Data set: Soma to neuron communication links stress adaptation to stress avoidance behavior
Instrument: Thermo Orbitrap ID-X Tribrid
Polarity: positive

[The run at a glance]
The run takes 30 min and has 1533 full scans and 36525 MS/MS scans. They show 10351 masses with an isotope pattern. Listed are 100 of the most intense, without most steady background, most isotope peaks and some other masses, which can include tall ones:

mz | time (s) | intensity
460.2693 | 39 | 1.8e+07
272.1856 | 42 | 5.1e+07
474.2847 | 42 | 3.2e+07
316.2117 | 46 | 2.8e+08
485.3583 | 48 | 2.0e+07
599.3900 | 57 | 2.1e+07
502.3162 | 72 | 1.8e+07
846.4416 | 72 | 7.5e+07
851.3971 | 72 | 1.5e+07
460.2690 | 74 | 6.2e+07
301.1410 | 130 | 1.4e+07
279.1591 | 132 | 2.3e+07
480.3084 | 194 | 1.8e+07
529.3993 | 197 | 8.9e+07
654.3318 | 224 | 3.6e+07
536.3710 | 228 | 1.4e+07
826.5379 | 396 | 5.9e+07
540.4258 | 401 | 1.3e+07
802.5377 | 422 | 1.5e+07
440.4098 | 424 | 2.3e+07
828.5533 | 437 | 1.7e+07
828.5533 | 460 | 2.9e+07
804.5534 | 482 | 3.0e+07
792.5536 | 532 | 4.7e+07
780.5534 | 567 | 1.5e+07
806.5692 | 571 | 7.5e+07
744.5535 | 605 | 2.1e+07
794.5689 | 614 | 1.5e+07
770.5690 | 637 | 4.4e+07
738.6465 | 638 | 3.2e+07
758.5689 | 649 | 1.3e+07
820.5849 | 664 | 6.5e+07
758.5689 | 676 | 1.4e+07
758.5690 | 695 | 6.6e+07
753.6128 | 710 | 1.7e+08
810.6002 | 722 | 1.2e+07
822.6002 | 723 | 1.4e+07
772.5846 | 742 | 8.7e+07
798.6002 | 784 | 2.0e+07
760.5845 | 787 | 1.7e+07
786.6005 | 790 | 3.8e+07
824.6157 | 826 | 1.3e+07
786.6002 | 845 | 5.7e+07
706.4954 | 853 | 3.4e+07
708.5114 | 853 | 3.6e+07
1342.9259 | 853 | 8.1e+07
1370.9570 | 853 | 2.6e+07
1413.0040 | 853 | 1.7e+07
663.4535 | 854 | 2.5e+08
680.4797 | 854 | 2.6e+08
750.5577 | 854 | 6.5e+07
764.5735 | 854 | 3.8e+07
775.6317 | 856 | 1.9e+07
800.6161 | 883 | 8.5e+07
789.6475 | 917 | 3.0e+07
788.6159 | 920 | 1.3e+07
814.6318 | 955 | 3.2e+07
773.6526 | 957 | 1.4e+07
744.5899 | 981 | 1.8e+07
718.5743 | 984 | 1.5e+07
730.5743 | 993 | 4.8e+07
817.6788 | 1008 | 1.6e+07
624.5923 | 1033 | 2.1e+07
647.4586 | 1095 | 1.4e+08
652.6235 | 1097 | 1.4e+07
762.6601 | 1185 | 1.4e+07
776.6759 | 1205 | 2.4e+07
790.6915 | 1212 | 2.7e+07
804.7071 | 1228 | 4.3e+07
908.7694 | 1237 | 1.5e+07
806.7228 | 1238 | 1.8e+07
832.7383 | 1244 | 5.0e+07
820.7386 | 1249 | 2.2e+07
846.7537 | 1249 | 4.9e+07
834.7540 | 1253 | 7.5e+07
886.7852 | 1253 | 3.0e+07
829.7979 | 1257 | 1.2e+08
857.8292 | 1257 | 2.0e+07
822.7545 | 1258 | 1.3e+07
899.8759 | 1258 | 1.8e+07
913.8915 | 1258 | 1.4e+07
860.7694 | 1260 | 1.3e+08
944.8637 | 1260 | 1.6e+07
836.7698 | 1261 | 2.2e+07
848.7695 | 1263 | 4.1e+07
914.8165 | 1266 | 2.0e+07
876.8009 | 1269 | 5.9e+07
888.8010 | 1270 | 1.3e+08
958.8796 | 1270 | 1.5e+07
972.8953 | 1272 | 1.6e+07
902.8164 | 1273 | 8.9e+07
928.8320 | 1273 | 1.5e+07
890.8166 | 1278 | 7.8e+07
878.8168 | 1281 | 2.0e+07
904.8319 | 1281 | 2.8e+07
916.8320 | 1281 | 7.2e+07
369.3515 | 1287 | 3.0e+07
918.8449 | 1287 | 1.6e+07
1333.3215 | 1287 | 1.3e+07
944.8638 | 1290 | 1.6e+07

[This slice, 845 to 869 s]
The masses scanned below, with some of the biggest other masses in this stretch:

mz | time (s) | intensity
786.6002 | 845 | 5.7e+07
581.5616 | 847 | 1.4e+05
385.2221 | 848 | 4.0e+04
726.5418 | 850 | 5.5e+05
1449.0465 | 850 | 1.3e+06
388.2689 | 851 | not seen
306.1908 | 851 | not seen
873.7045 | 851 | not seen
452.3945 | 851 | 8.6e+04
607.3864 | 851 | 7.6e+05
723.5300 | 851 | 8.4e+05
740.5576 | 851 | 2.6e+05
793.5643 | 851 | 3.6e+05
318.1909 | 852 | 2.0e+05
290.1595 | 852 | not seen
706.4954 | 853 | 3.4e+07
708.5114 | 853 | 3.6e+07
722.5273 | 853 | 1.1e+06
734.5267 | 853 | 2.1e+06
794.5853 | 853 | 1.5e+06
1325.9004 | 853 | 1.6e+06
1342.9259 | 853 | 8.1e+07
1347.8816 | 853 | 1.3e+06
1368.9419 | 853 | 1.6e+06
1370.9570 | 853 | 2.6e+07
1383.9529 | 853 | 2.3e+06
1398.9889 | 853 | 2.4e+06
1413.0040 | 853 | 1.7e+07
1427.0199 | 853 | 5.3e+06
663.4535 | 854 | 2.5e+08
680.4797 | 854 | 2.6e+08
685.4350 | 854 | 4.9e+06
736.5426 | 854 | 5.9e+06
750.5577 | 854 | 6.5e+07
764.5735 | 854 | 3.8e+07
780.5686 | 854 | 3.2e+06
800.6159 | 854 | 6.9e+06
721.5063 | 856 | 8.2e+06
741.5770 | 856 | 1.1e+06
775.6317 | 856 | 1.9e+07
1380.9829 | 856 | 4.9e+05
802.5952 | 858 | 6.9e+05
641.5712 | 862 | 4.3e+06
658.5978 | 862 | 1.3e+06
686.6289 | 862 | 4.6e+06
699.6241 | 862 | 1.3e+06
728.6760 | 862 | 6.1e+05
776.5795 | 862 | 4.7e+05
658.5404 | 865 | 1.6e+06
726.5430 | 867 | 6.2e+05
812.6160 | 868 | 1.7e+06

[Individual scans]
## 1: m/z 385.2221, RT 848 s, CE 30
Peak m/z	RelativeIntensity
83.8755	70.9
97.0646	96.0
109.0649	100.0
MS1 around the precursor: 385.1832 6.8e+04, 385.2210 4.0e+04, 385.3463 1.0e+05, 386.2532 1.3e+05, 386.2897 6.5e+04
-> Tentative composition C20H33O7+. (p = 0.54) The spectrum may be mixed.
Peak formulas, by exact mass:
- 97.0646: C6H9O+
- 109.0649: C7H9O+

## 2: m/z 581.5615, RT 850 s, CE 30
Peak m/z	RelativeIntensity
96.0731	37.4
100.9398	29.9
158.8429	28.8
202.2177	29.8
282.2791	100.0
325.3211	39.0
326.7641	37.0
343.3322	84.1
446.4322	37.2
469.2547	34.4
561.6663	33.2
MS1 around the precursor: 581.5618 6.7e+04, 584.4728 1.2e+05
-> Tentative composition C36H73N2O3+.

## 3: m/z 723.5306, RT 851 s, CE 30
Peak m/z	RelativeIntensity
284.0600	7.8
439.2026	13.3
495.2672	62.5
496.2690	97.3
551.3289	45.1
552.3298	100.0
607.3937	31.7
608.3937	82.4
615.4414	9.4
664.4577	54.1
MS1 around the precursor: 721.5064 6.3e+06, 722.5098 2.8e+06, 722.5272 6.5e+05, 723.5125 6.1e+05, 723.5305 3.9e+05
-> Ranked ion formulas (unconfirmed): C44H71N2O6+ 0.17. Neutral losses: C3H9N to 664.4577. The spectrum may be mixed.

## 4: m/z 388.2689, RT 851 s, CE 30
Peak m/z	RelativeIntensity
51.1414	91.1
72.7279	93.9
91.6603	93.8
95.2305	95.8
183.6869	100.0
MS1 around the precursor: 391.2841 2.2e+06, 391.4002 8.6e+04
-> Tentative composition C20H38NO6+. This scan alone may not settle the call. Some main peaks are unassigned, so the spectrum may be mixed.

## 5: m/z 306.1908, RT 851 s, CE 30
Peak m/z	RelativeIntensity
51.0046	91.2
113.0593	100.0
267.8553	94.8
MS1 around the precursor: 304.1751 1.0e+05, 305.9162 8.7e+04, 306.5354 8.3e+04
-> Ion formula C14H28NO6+; adduct and structure open. Another ion of the same compound would help confirm this. Some main peaks are unassigned, so the spectrum may be mixed.

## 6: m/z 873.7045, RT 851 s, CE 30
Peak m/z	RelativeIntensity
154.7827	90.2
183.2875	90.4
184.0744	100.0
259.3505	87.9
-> Tentative composition C49H98N2O8P+. This scan alone may not settle the call. Some main peaks are unassigned, so the spectrum may be mixed.

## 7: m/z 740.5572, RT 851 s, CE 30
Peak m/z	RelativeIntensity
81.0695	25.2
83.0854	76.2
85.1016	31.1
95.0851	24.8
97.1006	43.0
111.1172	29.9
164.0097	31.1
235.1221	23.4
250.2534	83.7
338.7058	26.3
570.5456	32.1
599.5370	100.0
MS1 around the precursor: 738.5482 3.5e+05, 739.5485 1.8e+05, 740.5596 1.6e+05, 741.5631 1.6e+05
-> Neutral losses: C2H8NO4P to 599.5370. By mass alone: 97.1006 C7H13+, 95.0851 C7H11+, 83.0854 C6H11+, 81.0695 C6H9+.

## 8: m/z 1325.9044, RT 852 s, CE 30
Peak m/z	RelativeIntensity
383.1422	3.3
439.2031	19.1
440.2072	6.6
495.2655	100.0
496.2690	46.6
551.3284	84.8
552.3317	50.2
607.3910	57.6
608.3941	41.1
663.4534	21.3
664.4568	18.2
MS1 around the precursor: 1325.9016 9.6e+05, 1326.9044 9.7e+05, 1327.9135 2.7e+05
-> Tentative composition C84H127O8P2+. Another ion of the same compound would help confirm this. Some main peaks are unassigned, so the spectrum may be mixed.

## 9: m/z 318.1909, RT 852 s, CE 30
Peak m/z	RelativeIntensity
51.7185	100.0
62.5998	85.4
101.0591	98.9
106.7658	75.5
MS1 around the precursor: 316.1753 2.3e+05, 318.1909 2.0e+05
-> Tentative composition C15H28NO6+. This scan alone may not settle the call. Some main peaks are unassigned, so the spectrum may be mixed.

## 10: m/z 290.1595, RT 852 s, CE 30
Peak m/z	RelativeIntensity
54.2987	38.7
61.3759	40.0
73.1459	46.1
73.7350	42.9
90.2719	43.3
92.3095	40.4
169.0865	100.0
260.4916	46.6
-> Ion formula C13H24NO6+; adduct and structure open. This scan alone may not settle the call. Some main peaks are unassigned, so the spectrum may be mixed.

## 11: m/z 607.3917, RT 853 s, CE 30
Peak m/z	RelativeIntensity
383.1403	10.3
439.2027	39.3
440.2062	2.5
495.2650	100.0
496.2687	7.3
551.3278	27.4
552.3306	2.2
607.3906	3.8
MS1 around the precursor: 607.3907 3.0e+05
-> Likely formula C38H55O4P ([M+H]+, ion C38H56O4P+). (p = 0.88). Likely class: Organic phosphoric acids and derivatives.
Peak formulas, by exact mass:
- 383.1403: C22H24O4P+
- 439.2027: C26H32O4P+
- 495.2650: C30H40O4P+
- 551.3278: C34H48O4P+ (loss of C4H8)
- 607.3906: C38H56O4P+ (precursor)
Chance of each structure for C38H55O4P [M+H]+:
- CC(C)(C)c1ccc(OP(=O)(Oc2ccc(C(C)(C)C)cc2C(C)(C)C)Oc2ccc(C(C)(C)C)cc2C(C)(C)C)cc1 (in silico): 0.16
- (2-tert-butylphenyl) bis(2,4-ditert-butylphenyl) phosphate, CC(C)(C)c1ccc(OP(=O)(Oc2ccccc2C(C)(C)C)Oc2ccc(C(C)(C)C)cc2C(C)(C)C)c(C(C)(C)C)c1: 0.04
- none of these: 0.80

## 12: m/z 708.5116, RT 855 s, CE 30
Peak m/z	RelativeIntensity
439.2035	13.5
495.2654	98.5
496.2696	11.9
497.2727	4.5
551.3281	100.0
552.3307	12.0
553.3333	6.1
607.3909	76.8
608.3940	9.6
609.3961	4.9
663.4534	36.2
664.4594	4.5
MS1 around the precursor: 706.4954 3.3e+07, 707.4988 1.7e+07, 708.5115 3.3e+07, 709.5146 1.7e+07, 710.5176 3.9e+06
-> Ranked ion formulas (unconfirmed): C44H71NO4P+ 0.35. Neutral losses: C2H7N to 663.4534.

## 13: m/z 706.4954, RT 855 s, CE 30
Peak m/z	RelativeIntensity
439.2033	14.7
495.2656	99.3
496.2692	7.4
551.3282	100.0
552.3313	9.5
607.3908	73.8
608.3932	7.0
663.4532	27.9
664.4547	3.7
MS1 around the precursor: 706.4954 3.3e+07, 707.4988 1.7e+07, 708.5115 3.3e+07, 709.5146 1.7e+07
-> Ranked ion formulas (unconfirmed): C44H69NO4P+ 0.44.

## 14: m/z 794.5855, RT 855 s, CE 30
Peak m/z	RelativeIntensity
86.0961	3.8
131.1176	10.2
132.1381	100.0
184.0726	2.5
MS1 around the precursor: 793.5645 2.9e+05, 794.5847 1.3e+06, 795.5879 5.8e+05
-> By mass alone: 132.1381 C7H18NO+, 131.1176 C6H15N2O+.

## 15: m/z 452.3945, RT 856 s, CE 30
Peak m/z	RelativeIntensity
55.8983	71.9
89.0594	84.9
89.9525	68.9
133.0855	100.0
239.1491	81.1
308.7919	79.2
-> Tentative composition C24H54NO6+. (p = 0.69).
Peak formulas, by exact mass:
- 239.1491: C10H23O6+
Chance of each structure for C24H50O6 [M+NH4]+:
- CCCCCCCCCCCCCCOCCOCCOCCOCCOCCO: 0.30
- none of these: 0.70

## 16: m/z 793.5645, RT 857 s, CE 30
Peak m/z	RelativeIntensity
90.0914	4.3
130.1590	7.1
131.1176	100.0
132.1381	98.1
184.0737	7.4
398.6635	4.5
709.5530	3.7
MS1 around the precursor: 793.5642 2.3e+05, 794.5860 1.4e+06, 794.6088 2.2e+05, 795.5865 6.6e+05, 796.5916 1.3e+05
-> By mass alone: 132.1381 C7H18NO+, 131.1176 C6H15N2O+, 130.1590 C8H20N+.

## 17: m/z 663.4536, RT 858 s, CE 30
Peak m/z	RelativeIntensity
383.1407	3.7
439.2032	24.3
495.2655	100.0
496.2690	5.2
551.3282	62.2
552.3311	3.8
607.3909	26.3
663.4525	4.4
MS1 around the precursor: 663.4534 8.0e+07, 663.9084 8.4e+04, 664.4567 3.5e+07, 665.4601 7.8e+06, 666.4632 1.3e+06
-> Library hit: Tris(2,4-di-tert-butylphenyl)phosphate; C42H63O4P; [M+H]+; CC(C)(C)c1ccc(OP(=O)(Oc2ccc(C(C)(C)C)cc2C(C)(C)C)Oc2ccc(C(C)(C)C)cc2C(C)(C)C)c(C(C)(C)C)c1. Class: Organic acids and derivatives / Organic phosphoric acids and derivatives.
Peak formulas, by exact mass:
- 383.1407: C22H24O4P+
- 439.2032: C26H32O4P+
- 495.2655: C30H40O4P+
- 551.3282: C34H48O4P+
- 607.3909: C38H56O4P+ (loss of C4H8)
- 663.4525: C42H64O4P+ (precursor)

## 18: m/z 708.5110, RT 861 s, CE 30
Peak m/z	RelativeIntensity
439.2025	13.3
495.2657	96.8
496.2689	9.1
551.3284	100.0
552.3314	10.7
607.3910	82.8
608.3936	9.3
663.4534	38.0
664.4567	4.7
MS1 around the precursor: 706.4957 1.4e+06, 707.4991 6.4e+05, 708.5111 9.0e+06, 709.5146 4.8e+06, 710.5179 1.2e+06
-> Ranked ion formulas (unconfirmed): C44H71NO4P+ 0.43. Neutral losses: C2H7N to 663.4534.

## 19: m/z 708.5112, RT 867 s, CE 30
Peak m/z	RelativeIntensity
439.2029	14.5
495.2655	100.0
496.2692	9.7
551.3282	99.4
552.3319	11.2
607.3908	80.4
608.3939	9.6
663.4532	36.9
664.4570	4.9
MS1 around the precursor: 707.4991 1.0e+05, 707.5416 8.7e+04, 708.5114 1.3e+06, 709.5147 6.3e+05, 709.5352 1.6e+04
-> Ranked ion formulas (unconfirmed): C44H71NO4P+ 0.50. Neutral losses: C2H7N to 663.4532.

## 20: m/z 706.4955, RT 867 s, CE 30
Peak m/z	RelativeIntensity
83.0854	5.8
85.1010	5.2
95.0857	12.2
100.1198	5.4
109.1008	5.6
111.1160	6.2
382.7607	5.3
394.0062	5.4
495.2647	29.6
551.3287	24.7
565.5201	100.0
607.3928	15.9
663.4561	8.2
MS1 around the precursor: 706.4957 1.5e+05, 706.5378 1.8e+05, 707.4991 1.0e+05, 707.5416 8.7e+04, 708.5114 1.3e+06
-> Ranked ion formulas (unconfirmed): C44H69NO4P+ 0.31. By mass alone: 109.1008 C8H13+, 95.0857 C7H11+, 85.1010 C6H13+, 83.0854 C6H11+. The spectrum may be mixed.

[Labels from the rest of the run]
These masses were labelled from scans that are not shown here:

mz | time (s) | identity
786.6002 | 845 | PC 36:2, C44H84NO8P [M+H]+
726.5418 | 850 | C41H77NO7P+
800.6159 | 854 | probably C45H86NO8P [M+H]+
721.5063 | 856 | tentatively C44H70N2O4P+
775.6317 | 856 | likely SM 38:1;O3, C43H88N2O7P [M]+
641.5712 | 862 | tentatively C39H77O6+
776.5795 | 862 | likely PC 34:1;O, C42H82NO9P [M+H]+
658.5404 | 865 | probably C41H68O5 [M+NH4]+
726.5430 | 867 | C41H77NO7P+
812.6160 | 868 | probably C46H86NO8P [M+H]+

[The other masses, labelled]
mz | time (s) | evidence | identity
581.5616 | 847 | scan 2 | tentatively C36H73N2O3+
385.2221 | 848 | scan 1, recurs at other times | tentatively C20H33O7+ (the spectrum may be mixed) (perhaps background, or a peak's tail)
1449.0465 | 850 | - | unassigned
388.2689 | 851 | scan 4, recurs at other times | tentatively C20H38NO6+ (the spectrum may be mixed) (not in the survey scan, so doubtful) (perhaps background, or a peak's tail)
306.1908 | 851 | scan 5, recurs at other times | probably C14H28NO6+ (the spectrum may be mixed) (not in the survey scan, so doubtful) (perhaps background, or a peak's tail)
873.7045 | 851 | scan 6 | tentatively C49H98N2O8P+ (the spectrum may be mixed) (not in the survey scan, so doubtful)
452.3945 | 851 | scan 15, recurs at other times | tentatively C24H54NO6+ (perhaps background, or a peak's tail)
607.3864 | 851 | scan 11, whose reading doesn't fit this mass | unassigned
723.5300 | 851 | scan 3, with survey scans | probably an isotope peak of 722.5273
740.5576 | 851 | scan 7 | unassigned
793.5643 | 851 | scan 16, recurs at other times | unassigned (perhaps background, or a peak's tail)
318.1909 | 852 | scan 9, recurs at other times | tentatively C15H28NO6+ (the spectrum may be mixed) (perhaps background, or a peak's tail)
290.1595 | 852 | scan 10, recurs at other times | probably C13H24NO6+ (the spectrum may be mixed) (not in the survey scan, so doubtful) (perhaps background, or a peak's tail)
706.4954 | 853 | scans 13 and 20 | unassigned
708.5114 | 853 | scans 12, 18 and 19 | unassigned
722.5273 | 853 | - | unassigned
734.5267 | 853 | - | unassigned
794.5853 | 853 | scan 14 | unassigned
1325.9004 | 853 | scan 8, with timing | probably [2M+H]+ of the molecule that gives 663.4535 (putatively Tris(2,4-di-tert-butylphenyl)phosphate), usually a lab contaminant
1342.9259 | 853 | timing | probably [2M+NH4]+ of the molecule that gives 663.4535 (putatively Tris(2,4-di-tert-butylphenyl)phosphate), usually a lab contaminant
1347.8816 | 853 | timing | probably [2M+Na]+ of the molecule that gives 663.4535 (putatively Tris(2,4-di-tert-butylphenyl)phosphate), usually a lab contaminant
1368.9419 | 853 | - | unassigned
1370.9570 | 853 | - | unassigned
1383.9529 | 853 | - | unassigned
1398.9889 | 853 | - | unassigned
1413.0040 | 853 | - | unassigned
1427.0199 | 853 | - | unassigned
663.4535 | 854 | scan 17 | putatively Tris(2,4-di-tert-butylphenyl)phosphate, C42H63O4P [M+H]+, usually a lab contaminant
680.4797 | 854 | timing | probably [M+NH4]+ of the molecule that gives 663.4535 (putatively Tris(2,4-di-tert-butylphenyl)phosphate), usually a lab contaminant
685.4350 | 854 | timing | probably [M+Na]+ of the molecule that gives 663.4535 (putatively Tris(2,4-di-tert-butylphenyl)phosphate), usually a lab contaminant
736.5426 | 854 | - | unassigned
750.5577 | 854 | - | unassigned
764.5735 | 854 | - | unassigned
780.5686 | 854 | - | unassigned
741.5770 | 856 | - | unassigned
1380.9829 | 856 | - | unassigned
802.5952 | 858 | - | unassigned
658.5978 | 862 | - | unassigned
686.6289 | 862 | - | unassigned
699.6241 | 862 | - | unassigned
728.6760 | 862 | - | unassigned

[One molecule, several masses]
- At 854 s, 6 masses probably come from one molecule, putatively Tris(2,4-di-tert-butylphenyl)phosphate (C42H63O4P), usually a lab contaminant: 663.4535 [M+H]+, 685.4350 [M+Na]+, 680.4797 [M+NH4]+, 1325.9004 [2M+H]+, 1347.8816 [2M+Na]+ and 1342.9259 [2M+NH4]+.